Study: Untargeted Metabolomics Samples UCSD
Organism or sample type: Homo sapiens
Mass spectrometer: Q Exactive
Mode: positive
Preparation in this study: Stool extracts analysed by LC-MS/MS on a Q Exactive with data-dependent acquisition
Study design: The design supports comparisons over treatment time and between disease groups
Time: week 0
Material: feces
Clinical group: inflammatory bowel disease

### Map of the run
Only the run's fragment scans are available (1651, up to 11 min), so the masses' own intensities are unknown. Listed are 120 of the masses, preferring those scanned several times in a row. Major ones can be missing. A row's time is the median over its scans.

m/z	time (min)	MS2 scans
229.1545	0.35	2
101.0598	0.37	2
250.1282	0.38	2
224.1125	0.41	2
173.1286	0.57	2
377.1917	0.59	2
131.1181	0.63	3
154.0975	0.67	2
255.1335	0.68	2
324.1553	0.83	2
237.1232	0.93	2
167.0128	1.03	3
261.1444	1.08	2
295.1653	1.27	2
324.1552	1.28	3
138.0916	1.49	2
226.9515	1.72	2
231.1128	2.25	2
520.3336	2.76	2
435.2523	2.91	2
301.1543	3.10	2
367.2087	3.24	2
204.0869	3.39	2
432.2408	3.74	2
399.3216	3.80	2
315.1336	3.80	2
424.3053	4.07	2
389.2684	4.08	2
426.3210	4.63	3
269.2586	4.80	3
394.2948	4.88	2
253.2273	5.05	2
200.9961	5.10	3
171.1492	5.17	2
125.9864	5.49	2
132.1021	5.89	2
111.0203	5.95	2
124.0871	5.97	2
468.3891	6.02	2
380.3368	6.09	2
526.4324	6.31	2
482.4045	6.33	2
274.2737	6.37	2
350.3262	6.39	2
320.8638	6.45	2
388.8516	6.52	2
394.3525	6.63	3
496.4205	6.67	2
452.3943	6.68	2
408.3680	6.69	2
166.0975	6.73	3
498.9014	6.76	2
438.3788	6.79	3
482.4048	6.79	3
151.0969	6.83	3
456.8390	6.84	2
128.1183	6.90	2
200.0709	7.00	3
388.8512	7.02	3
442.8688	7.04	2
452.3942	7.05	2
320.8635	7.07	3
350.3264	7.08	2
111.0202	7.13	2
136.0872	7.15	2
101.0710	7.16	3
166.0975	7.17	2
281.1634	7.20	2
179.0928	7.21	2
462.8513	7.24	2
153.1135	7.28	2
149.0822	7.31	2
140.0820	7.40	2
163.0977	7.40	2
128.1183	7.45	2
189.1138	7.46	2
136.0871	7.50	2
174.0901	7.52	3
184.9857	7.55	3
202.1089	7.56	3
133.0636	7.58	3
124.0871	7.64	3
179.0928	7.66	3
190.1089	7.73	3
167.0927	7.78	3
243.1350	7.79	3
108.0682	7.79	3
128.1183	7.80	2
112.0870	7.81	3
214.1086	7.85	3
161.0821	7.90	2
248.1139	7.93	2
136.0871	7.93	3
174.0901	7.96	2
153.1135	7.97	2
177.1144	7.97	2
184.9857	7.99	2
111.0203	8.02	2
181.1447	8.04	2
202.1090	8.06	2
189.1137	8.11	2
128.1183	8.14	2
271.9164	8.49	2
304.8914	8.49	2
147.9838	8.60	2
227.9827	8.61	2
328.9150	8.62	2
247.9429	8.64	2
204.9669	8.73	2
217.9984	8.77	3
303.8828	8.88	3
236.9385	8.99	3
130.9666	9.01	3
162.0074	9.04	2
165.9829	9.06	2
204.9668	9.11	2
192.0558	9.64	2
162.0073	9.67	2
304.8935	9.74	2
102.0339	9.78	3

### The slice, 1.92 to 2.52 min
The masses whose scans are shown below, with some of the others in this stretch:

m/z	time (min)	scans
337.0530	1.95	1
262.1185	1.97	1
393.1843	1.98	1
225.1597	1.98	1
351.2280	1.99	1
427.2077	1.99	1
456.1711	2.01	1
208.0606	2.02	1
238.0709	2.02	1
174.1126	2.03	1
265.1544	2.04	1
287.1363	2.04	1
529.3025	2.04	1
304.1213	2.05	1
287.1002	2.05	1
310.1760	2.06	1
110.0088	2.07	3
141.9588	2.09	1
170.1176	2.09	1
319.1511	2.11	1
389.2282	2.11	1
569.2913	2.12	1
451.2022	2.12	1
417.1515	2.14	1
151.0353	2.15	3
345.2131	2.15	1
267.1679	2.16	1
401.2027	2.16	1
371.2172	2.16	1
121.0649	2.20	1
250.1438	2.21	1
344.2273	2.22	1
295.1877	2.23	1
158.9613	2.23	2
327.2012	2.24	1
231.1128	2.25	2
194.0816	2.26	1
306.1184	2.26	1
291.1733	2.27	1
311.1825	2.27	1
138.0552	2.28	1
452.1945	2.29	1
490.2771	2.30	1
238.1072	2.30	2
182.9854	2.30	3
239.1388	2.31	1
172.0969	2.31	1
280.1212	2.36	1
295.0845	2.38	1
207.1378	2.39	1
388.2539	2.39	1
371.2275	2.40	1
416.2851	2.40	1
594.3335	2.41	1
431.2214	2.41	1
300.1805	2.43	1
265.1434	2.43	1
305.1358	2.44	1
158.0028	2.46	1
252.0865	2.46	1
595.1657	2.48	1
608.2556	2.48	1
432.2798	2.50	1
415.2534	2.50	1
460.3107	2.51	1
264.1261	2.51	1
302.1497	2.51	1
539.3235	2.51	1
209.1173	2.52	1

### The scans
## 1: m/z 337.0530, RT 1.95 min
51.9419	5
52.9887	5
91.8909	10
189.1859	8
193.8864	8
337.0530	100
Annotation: Likely inorganic or metal-containing ion.

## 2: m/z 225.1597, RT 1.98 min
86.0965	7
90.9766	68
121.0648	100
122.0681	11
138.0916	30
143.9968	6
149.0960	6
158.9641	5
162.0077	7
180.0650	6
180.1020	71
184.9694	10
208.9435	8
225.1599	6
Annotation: Likely formula C12H17NO2 ([M+NH4]+, ion C12H21N2O2+).
Fragment ions: m/z 86.0965 C5H12N+ | m/z 121.0648 C8H9O+ | m/z 138.0916 C8H12NO+ (loss of C4H9NO) | m/z 149.0960 C10H13O+ (loss of C2H8N2O) | m/z 180.1020 C10H14NO2+ (loss of C2H7N) | m/z 225.1599 precursor

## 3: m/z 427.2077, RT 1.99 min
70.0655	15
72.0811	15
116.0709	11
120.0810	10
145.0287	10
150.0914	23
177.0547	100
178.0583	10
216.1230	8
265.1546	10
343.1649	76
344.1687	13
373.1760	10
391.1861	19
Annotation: Likely formula C20H30N2O8 ([M+H]+, ion C20H31N2O8+).
Ranked candidates for C20H30N2O8 [M+H]+: COc1cc(C=CC(=O)NCCCCNCC(=O)C(O)C(O)C(O)CO)ccc1O (in silico): 0.21 | not listed: 0.79
Fragment ions: m/z 70.0655 C4H8N+ | m/z 72.0811 C4H10N+ | m/z 116.0709 C5H10NO2+ | m/z 120.0810 C8H10N+ | m/z 145.0287 C9H5O2+ | m/z 150.0914 C9H12NO+ | m/z 177.0547 C10H9O3+ | m/z 216.1230 C10H18NO4+ | m/z 265.1546 C14H21N2O3+ | m/z 343.1649 C19H23N2O4+ | m/z 373.1760 C20H25N2O5+ (loss of 3 H2O) | m/z 391.1861 C20H27N2O6+ (loss of 2 H2O)

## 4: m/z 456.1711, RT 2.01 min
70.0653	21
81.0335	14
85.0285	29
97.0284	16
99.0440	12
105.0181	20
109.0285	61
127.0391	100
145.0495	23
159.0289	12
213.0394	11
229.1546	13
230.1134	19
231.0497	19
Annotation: Ion formula C17H30NO13+; adduct and structure open.
Fragment ions: m/z 81.0335 C5H5O+ | m/z 85.0285 C4H5O2+ | m/z 97.0284 C5H5O2+ | m/z 99.0440 C5H7O2+ | m/z 105.0181 C3H5O4+ | m/z 109.0285 C6H5O2+ | m/z 127.0391 C6H7O3+ | m/z 145.0495 C6H9O4+ | m/z 159.0289 C6H7O5+ | m/z 213.0394 C9H9O6+ | m/z 231.0497 C9H11O7+

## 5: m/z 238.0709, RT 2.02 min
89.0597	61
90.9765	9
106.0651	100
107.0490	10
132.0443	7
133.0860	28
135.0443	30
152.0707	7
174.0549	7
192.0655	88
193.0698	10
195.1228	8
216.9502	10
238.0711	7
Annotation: Tentatively 3-[[carboxy(phenyl)methyl]amino]-3-oxopropanoic acid, O=C(O)CC(=O)NC(C(=O)O)c1ccccc1 (C11H11NO5, [M+H]+).
Ranked candidates for C11H11NO5 [M+H]+: 3-[[carboxy(phenyl)methyl]amino]-3-oxopropanoic acid, O=C(O)CC(=O)NC(C(=O)O)c1ccccc1: 0.69 | not listed: 0.31
Fragment ions: m/z 106.0651 C7H8N+ | m/z 107.0490 C7H7O+ | m/z 132.0443 C8H6NO+ | m/z 135.0443 C8H7O2+ | m/z 152.0707 C8H10NO2+ (loss of C3H2O3) | m/z 174.0549 C10H8NO2+ (loss of CH2O2 + H2O) | m/z 192.0655 C10H10NO3+ (loss of CH2O2) | m/z 238.0711 precursor

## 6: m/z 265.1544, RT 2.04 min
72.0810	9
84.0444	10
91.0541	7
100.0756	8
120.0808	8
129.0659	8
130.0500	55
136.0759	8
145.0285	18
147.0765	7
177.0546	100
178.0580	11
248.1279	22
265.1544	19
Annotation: Ion formula C14H21N2O3+; adduct and structure open. Likely class: Cinnamic acids and derivatives.
Fragment ions: m/z 72.0810 C4H10N+ | m/z 84.0444 C4H6NO+ | m/z 91.0541 C7H7+ | m/z 100.0756 C5H10NO+ | m/z 120.0808 C8H10N+ | m/z 129.0659 C5H9N2O2+ | m/z 130.0500 C5H8NO3+ | m/z 136.0759 C8H10NO+ | m/z 145.0285 C9H5O2+ | m/z 147.0765 C5H11N2O3+ | m/z 177.0546 C10H9O3+ (loss of C4H12N2) | m/z 248.1279 C14H18NO3+ (loss of NH3) | m/z 265.1544 precursor

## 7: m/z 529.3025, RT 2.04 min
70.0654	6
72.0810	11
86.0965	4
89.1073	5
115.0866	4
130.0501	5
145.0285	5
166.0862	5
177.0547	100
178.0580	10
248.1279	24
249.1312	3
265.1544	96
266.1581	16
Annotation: Ion formula C28H41N4O6+; adduct and structure open. Likely class: Cinnamic acids and derivatives.
Fragment ions: m/z 70.0654 C4H8N+ | m/z 72.0810 C4H10N+ | m/z 86.0965 C5H12N+ | m/z 89.1073 C4H13N2+ | m/z 130.0501 C5H8NO3+ | m/z 145.0285 C9H5O2+ | m/z 166.0862 C9H12NO2+ | m/z 177.0547 C10H9O3+ | m/z 248.1279 C14H18NO3+ | m/z 265.1544 C14H21N2O3+

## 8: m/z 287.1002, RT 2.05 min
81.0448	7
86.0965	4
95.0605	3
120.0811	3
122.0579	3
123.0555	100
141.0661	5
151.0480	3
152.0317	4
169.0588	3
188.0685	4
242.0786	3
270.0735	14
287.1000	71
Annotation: Tentatively Phenylacetylglutamine, NC(=O)CCC(NC(=O)Cc1ccccc1)C(=O)O or a related isomer (C13H16N2O4, [M+Na]+).
Ranked candidates for C13H16N2O4 [M+Na]+: Phenylacetylglutamine, NC(=O)CCC(NC(=O)Cc1ccccc1)C(=O)O: 0.24 | Phenylacetylisoglutamine, NC(=O)C(CCC(=O)O)NC(=O)Cc1ccccc1: 0.04 | not listed: 0.72
Fragment ions: m/z 81.0448 C4H5N2+ | m/z 123.0555 C6H7N2O+ | m/z 141.0661 C6H9N2O2+ | m/z 152.0317 C5H7NNaO3+ | m/z 270.0735 C13H13NNaO4+ (loss of NH3) | m/z 287.1000 precursor

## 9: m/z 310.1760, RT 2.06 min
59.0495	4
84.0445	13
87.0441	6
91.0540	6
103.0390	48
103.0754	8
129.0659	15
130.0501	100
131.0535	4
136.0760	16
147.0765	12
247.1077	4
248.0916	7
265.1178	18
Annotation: Likely formula C15H20N2O4 ([M+NH4]+, ion C15H24N3O4+). Likely class: Carboxylic acids and derivatives.
Ranked candidates for C15H20N2O4 [M+NH4]+: Phenyl-butyryl-glutamine, NC(=O)CCC(NC(=O)CCCc1ccccc1)C(=O)O: 0.14 | not listed: 0.86
Fragment ions: m/z 84.0445 C4H6NO+ | m/z 87.0441 C4H7O2+ | m/z 91.0540 C7H7+ | m/z 103.0390 C4H7O3+ | m/z 103.0754 C5H11O2+ | m/z 129.0659 C5H9N2O2+ | m/z 130.0501 C5H8NO3+ | m/z 136.0760 C8H10NO+ | m/z 147.0765 C5H11N2O3+ | m/z 247.1077 C13H15N2O3+ | m/z 265.1178 C13H17N2O4+ (loss of C2H7N)

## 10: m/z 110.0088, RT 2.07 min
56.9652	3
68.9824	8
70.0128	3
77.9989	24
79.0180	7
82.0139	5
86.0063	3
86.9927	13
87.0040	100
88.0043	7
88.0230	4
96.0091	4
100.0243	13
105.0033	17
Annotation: Probably not a sample metabolite as such: magnesium adduct ion, MgC3H4NO2+.

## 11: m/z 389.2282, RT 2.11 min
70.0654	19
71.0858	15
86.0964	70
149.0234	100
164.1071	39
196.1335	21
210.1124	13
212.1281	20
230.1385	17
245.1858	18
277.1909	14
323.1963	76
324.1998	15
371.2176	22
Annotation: Tentative composition C18H33N2O7+.
Fragment ions: m/z 70.0654 C4H8N+ | m/z 71.0858 C5H11+ | m/z 86.0964 C5H12N+ | m/z 149.0234 C8H5O3+ | m/z 164.1071 C10H14NO+ | m/z 196.1335 C11H18NO2+ | m/z 210.1124 C11H16NO3+ | m/z 212.1281 C11H18NO3+ | m/z 230.1385 C11H20NO4+ | m/z 245.1858 C12H25N2O3+ | m/z 277.1909 C16H25N2O2+ | m/z 323.1963 C17H27N2O4+ | m/z 371.2176 C18H31N2O6+ (loss of H2O)

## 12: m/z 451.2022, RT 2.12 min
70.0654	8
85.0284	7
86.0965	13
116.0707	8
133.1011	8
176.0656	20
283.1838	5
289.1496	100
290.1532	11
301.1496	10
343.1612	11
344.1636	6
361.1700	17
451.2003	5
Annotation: Neutral losses: C6H10O5 to 289.1496. Small ions: 133.1011 C10H13+, 116.0707 C5H10NO2+, 86.0965 C5H12N+, 85.0284 C4H5O2+, 70.0654 C4H8N+.

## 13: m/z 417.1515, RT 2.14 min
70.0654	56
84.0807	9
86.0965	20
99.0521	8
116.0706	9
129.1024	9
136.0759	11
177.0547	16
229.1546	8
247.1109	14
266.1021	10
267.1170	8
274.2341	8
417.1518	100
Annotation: Ranked ion formulas (unconfirmed): C18H21N6O6+ 0.22. Small ions: 136.0759 C8H10NO+, 129.1024 C6H13N2O+, 116.0706 C5H10NO2+, 86.0965 C5H12N+, 84.0807 C5H10N+, 70.0654 C4H8N+. Commonly read as 136.0759 (tyrosine immonium), 86.0965 (leucine or isoleucine immonium), 84.0807 (lysine or pipecolate immonium), though other structures fit.

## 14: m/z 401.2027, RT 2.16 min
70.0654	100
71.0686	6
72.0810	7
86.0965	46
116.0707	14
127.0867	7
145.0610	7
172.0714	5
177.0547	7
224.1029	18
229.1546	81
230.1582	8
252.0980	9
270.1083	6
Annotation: Likely formula C17H28N4O7 ([M+H]+, ion C17H29N4O7+). Likely class: Polypeptides.
Ranked candidates for C17H28N4O7 [M+H]+: CCC(C)C(NC(=O)C1CCCN1C(=O)CNC(=O)C(N)CC(=O)O)C(=O)O (in silico): 0.09 | CC(C)CC(NC(=O)C1CCCN1C(=O)CNC(=O)C(N)CC(=O)O)C(=O)O (in silico): 0.04 | not listed: 0.87
Fragment ions: m/z 70.0654 C4H8N+ | m/z 72.0810 C4H10N+ | m/z 86.0965 C5H12N+ | m/z 116.0707 C5H10NO2+ | m/z 127.0867 C6H11N2O+ | m/z 145.0610 C5H9N2O3+ | m/z 172.0714 C6H10N3O3+ | m/z 177.0547 C10H9O3+ | m/z 224.1029 C10H14N3O3+ | m/z 229.1546 C11H21N2O3+ | m/z 252.0980 C11H14N3O4+ | m/z 270.1083 C11H16N3O5+

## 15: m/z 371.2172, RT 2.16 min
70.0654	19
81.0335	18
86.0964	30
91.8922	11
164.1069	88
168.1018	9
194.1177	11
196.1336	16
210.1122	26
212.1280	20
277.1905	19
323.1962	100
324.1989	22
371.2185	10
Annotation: Tentative composition C18H31N2O6+.
Fragment ions: m/z 70.0654 C4H8N+ | m/z 81.0335 C5H5O+ | m/z 86.0964 C5H12N+ | m/z 164.1069 C10H14NO+ | m/z 168.1018 C9H14NO2+ | m/z 194.1177 C11H16NO2+ | m/z 196.1336 C11H18NO2+ | m/z 210.1122 C11H16NO3+ | m/z 212.1280 C11H18NO3+ | m/z 277.1905 C16H25N2O2+ (loss of C2H6O4) | m/z 323.1962 C17H27N2O4+ (loss of CH4O2) | m/z 371.2185 precursor

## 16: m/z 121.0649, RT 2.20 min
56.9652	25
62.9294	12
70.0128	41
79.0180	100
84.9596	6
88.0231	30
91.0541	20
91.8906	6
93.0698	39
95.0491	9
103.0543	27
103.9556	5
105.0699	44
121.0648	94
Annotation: Ion formula C8H9O+; adduct and structure open. Possibly formed in the source.
Fragment ions: m/z 79.0180 C5H3O+ (loss of C3H6) | m/z 91.0541 C7H7+ (loss of CH2O) | m/z 93.0698 C7H9+ (loss of CO) | m/z 95.0491 C6H7O+ (loss of C2H2) | m/z 103.0543 C8H7+ (loss of H2O) | m/z 121.0648 precursor

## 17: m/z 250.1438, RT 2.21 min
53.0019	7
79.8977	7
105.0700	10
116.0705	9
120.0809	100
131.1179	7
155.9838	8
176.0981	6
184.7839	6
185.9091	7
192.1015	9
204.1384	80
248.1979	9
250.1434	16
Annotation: Ion formula C14H20NO3+; adduct and structure open.
Fragment ions: m/z 53.0019 C3HO+ | m/z 105.0700 C8H9+ | m/z 116.0705 C5H10NO2+ | m/z 120.0809 C8H10N+ | m/z 192.1015 C11H14NO2+ (loss of C3H6O) | m/z 204.1384 C13H18NO+ (loss of CH2O2) | m/z 250.1434 precursor

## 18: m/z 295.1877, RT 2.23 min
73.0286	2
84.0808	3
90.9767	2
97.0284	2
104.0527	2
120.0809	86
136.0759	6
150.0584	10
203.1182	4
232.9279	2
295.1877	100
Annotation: Small ions: 120.0809 C8H10N+. Commonly read as 120.0809 (phenylalanine immonium), though other structures fit.

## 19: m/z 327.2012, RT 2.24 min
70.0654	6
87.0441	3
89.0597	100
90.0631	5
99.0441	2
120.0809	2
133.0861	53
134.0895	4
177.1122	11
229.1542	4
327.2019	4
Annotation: Best structure, with high confidence: heptaethylene glycol, OCCOCCOCCOCCOCCOCCOCCO (C14H30O8, [M+H]+).
Ranked candidates for C14H30O8 [M+H]+: heptaethylene glycol, OCCOCCOCCOCCOCCOCCOCCO: 0.94 | not listed: 0.06
Fragment ions: m/z 89.0597 C4H9O2+ | m/z 133.0861 C6H13O3+ | m/z 177.1122 C8H17O4+ | m/z 327.2019 precursor

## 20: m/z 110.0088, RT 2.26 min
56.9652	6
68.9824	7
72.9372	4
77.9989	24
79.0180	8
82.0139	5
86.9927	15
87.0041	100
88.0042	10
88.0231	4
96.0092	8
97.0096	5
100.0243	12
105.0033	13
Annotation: Probably not a sample metabolite as such: magnesium adduct ion, MgC3H4NO2+.

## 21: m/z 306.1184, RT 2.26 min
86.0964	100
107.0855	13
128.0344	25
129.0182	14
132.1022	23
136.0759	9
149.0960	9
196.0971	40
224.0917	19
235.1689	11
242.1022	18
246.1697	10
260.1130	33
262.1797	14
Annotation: Ion formula C12H20NO8+; adduct and structure open.
Fragment ions: m/z 86.0964 C5H12N+ | m/z 107.0855 C8H11+ | m/z 128.0344 C5H6NO3+ | m/z 129.0182 C5H5O4+ | m/z 132.1022 C6H14NO2+ | m/z 136.0759 C8H10NO+ | m/z 149.0960 C10H13O+ | m/z 196.0971 C10H14NO3+ | m/z 224.0917 C11H14NO4+ | m/z 242.1022 C11H16NO5+ (loss of CH2O2 + H2O) | m/z 260.1130 C11H18NO6+ (loss of CH2O2)

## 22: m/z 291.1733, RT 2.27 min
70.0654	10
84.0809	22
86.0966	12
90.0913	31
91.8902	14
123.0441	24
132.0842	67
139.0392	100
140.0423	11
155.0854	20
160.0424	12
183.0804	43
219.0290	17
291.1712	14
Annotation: Ranked ion formulas (unconfirmed): C13H27N2O3S+ 0.44. Small ions: 155.0854 C12H11+, 90.0913 C4H12NO+, 86.0966 C5H12N+, 84.0809 C5H10N+, 70.0654 C4H8N+. Commonly read as 84.0809 (lysine or pipecolate immonium), though other structures fit.

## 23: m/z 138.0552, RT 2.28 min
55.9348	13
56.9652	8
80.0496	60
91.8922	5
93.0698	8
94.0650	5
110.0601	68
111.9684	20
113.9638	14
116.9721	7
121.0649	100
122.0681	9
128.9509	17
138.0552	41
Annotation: Ion formula C7H8NO2+; adduct and structure open.

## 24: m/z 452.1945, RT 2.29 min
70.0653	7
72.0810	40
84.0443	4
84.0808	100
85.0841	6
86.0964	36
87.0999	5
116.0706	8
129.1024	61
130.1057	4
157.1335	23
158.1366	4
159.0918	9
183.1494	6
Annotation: Ranked ion formulas (unconfirmed): C22H31ClN3O5+ 0.17. Small ions: 159.0918 C10H11N2+, 157.1335 C8H17N2O+, 129.1024 C6H13N2O+, 116.0706 C5H10NO2+, 86.0964 C5H12N+, 84.0808 C5H10N+, 72.0810 C4H10N+, 70.0653 C4H8N+. Commonly read as 86.0964 (leucine or isoleucine immonium), 84.0808 (lysine or pipecolate immonium), though other structures fit.

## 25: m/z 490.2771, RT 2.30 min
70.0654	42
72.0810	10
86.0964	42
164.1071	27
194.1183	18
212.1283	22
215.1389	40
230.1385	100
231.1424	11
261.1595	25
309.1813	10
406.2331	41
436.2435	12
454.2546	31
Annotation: Likely formula C22H39N3O9 ([M+H]+, ion C22H40N3O9+). Likely class: Carboxylic acids and derivatives.
Fragment ions: m/z 70.0654 C4H8N+ | m/z 72.0810 C4H10N+ | m/z 86.0964 C5H12N+ | m/z 164.1071 C10H14NO+ | m/z 194.1183 C11H16NO2+ | m/z 212.1283 C11H18NO3+ | m/z 215.1389 C10H19N2O3+ | m/z 230.1385 C11H20NO4+ | m/z 261.1595 C15H21N2O2+ | m/z 309.1813 C16H25N2O4+ | m/z 406.2331 C21H32N3O5+ | m/z 436.2435 C22H34N3O6+ (loss of 3 H2O) | m/z 454.2546 C22H36N3O7+ (loss of 2 H2O)

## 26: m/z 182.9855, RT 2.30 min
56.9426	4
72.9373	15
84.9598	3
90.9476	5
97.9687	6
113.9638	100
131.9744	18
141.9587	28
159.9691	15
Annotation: Likely inorganic or metal-containing ion.

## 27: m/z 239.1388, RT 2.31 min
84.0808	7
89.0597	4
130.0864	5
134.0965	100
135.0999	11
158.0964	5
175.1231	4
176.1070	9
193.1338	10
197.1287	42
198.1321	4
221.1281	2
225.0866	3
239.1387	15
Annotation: Likely formula C12H18N2O3 ([M+H]+, ion C12H19N2O3+).
Ranked candidates for C12H18N2O3 [M+H]+: CC(=O)NC(CCCCn1cccc1)C(=O)O (in silico): 0.13 | CC(=O)c1cccn1CCCCC(N)C(=O)O (in silico): 0.06 | not listed: 0.81
Fragment ions: m/z 84.0808 C5H10N+ | m/z 130.0864 C6H12NO2+ | m/z 134.0965 C9H12N+ | m/z 158.0964 C11H12N+ | m/z 176.1070 C11H14NO+ (loss of CH5NO2) | m/z 193.1338 C11H17N2O+ (loss of CH2O2) | m/z 197.1287 C10H17N2O2+ (loss of C2H2O) | m/z 239.1387 precursor

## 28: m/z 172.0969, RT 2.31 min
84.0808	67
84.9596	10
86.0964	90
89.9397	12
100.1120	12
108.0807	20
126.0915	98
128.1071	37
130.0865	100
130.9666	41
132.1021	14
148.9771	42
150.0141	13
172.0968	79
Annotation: Likely formula C8H13NO3 ([M+H]+, ion C8H14NO3+).
Fragment ions: m/z 84.0808 C5H10N+ (loss of C3H4O3) | m/z 86.0964 C5H12N+ (loss of C3H2O3) | m/z 100.1120 C6H14N+ (loss of C2O3) | m/z 108.0807 C7H10N+ (loss of CH2O2 + H2O) | m/z 126.0915 C7H12NO+ (loss of CH2O2) | m/z 128.1071 C7H14NO+ (loss of CO2) | m/z 130.0865 C6H12NO2+ (loss of C2H2O) | m/z 172.0968 precursor

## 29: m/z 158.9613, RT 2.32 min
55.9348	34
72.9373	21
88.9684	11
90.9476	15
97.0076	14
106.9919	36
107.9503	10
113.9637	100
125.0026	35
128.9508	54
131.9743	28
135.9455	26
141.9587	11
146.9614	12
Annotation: Likely salt cluster ion.

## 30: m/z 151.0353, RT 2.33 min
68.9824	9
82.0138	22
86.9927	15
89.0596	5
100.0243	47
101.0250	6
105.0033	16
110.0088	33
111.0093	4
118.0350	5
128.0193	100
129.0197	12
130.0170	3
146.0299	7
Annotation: Probably not a sample metabolite as such: magnesium adduct ion, MgC5H7N2O2+.

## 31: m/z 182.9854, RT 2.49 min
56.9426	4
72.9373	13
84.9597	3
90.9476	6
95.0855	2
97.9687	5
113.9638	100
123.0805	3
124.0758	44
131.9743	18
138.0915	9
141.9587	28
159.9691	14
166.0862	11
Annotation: Likely inorganic or metal-containing ion.

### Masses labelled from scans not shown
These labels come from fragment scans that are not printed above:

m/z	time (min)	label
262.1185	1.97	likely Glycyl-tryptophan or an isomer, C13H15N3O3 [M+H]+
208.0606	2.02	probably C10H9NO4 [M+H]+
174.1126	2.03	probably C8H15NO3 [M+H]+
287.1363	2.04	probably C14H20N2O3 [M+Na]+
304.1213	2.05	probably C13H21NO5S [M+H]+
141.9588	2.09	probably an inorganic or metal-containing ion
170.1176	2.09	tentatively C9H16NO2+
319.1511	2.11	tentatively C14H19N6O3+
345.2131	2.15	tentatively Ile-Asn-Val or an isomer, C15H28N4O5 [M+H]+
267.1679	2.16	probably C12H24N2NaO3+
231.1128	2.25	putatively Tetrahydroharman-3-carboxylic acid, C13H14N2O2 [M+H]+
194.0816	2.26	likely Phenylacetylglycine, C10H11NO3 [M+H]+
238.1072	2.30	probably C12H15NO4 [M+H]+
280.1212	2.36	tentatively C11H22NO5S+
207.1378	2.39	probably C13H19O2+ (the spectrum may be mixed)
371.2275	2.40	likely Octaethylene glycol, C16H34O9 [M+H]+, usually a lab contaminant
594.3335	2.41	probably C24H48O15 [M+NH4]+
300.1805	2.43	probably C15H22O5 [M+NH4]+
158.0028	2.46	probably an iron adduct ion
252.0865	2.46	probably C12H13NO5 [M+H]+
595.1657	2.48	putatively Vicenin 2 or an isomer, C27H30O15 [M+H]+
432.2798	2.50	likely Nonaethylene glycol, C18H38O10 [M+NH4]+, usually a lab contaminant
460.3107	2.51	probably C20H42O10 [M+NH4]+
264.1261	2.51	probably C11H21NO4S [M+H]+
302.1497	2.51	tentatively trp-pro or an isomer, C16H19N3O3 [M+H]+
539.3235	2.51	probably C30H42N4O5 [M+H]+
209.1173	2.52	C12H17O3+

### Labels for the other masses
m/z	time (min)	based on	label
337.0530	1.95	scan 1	probably an inorganic or metal-containing ion
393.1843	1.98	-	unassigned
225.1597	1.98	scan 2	probably C12H17NO2 [M+NH4]+
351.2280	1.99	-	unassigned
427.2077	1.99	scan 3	probably C20H30N2O8 [M+H]+
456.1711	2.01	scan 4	C17H30NO13+
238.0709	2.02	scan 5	tentatively 3-[[carboxy(phenyl)methyl]amino]-3-oxopropanoic acid, C11H11NO5 [M+H]+
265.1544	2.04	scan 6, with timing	probably [M+H]+ of the molecule that gives 287.1363 (C14H20N2O3)
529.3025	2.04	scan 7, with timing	probably [2M+H]+ of the molecule that gives 287.1363 (C14H20N2O3)
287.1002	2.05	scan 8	tentatively Phenylacetylglutamine or an isomer, C13H16N2O4 [M+Na]+
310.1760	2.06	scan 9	probably C15H20N2O4 [M+NH4]+
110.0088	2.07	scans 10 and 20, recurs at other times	probably a magnesium adduct ion (perhaps background, or a peak's tail)
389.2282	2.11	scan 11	tentatively C18H33N2O7+
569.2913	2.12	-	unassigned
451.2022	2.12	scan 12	unassigned
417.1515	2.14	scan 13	unassigned
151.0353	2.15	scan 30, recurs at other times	probably a magnesium adduct ion (perhaps background, or a peak's tail)
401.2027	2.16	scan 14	probably C17H28N4O7 [M+H]+
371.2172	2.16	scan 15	tentatively C18H31N2O6+
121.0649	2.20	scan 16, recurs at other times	C8H9O+ (perhaps background, or a peak's tail)
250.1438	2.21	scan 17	C14H20NO3+
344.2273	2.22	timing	probably [M+NH4]+ of the molecule that gives 327.2012 (heptaethylene glycol), usually a lab contaminant
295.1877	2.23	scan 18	unassigned
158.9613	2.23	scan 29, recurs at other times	probably a salt cluster ion (perhaps background, or a peak's tail)
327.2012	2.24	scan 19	heptaethylene glycol, C14H30O8 [M+H]+, usually a lab contaminant
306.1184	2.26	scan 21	C12H20NO8+
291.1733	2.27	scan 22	unassigned
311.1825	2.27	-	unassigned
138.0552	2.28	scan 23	probably C7H8NO2+
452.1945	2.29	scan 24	unassigned
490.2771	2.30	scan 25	probably C22H39N3O9 [M+H]+
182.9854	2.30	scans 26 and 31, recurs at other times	probably an inorganic or metal-containing ion (perhaps background, or a peak's tail)
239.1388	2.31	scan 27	probably C12H18N2O3 [M+H]+
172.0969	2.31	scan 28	probably C8H13NO3 [M+H]+
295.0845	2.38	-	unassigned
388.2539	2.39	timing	probably [M+NH4]+ of the molecule that gives 371.2275 (likely Octaethylene glycol), usually a lab contaminant
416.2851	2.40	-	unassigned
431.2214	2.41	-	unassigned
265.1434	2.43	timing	probably [M+H-H2O]+ of the molecule that gives 300.1805 (C15H22O5)
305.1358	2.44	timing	probably [M+Na]+ of the molecule that gives 300.1805 (C15H22O5)
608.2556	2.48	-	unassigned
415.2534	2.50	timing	probably [M+H]+ of the molecule that gives 432.2798 (likely Nonaethylene glycol), usually a lab contaminant

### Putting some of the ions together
- At 2.04 min, 3 masses probably come from one molecule, C14H20N2O3: 287.1363 [M+Na]+, 265.1544 [M+H]+ and 529.3025 [2M+H]+.
- At 2.24 min, 2 masses probably come from one molecule, heptaethylene glycol (C14H30O8), usually a lab contaminant: 327.2012 [M+H]+ and 344.2273 [M+NH4]+.
- At 2.40 min, 2 masses probably come from one molecule, likely Octaethylene glycol (C16H34O9), usually a lab contaminant: 371.2275 [M+H]+ and 388.2539 [M+NH4]+.
- At 2.43 min, 3 masses probably come from one molecule, C15H22O5: 300.1805 [M+NH4]+, 305.1358 [M+Na]+ and 265.1434 [M+H-H2O]+.
- At 2.50 min, 2 masses probably come from one molecule, likely Nonaethylene glycol (C18H38O10), usually a lab contaminant: 432.2798 [M+NH4]+ and 415.2534 [M+H]+.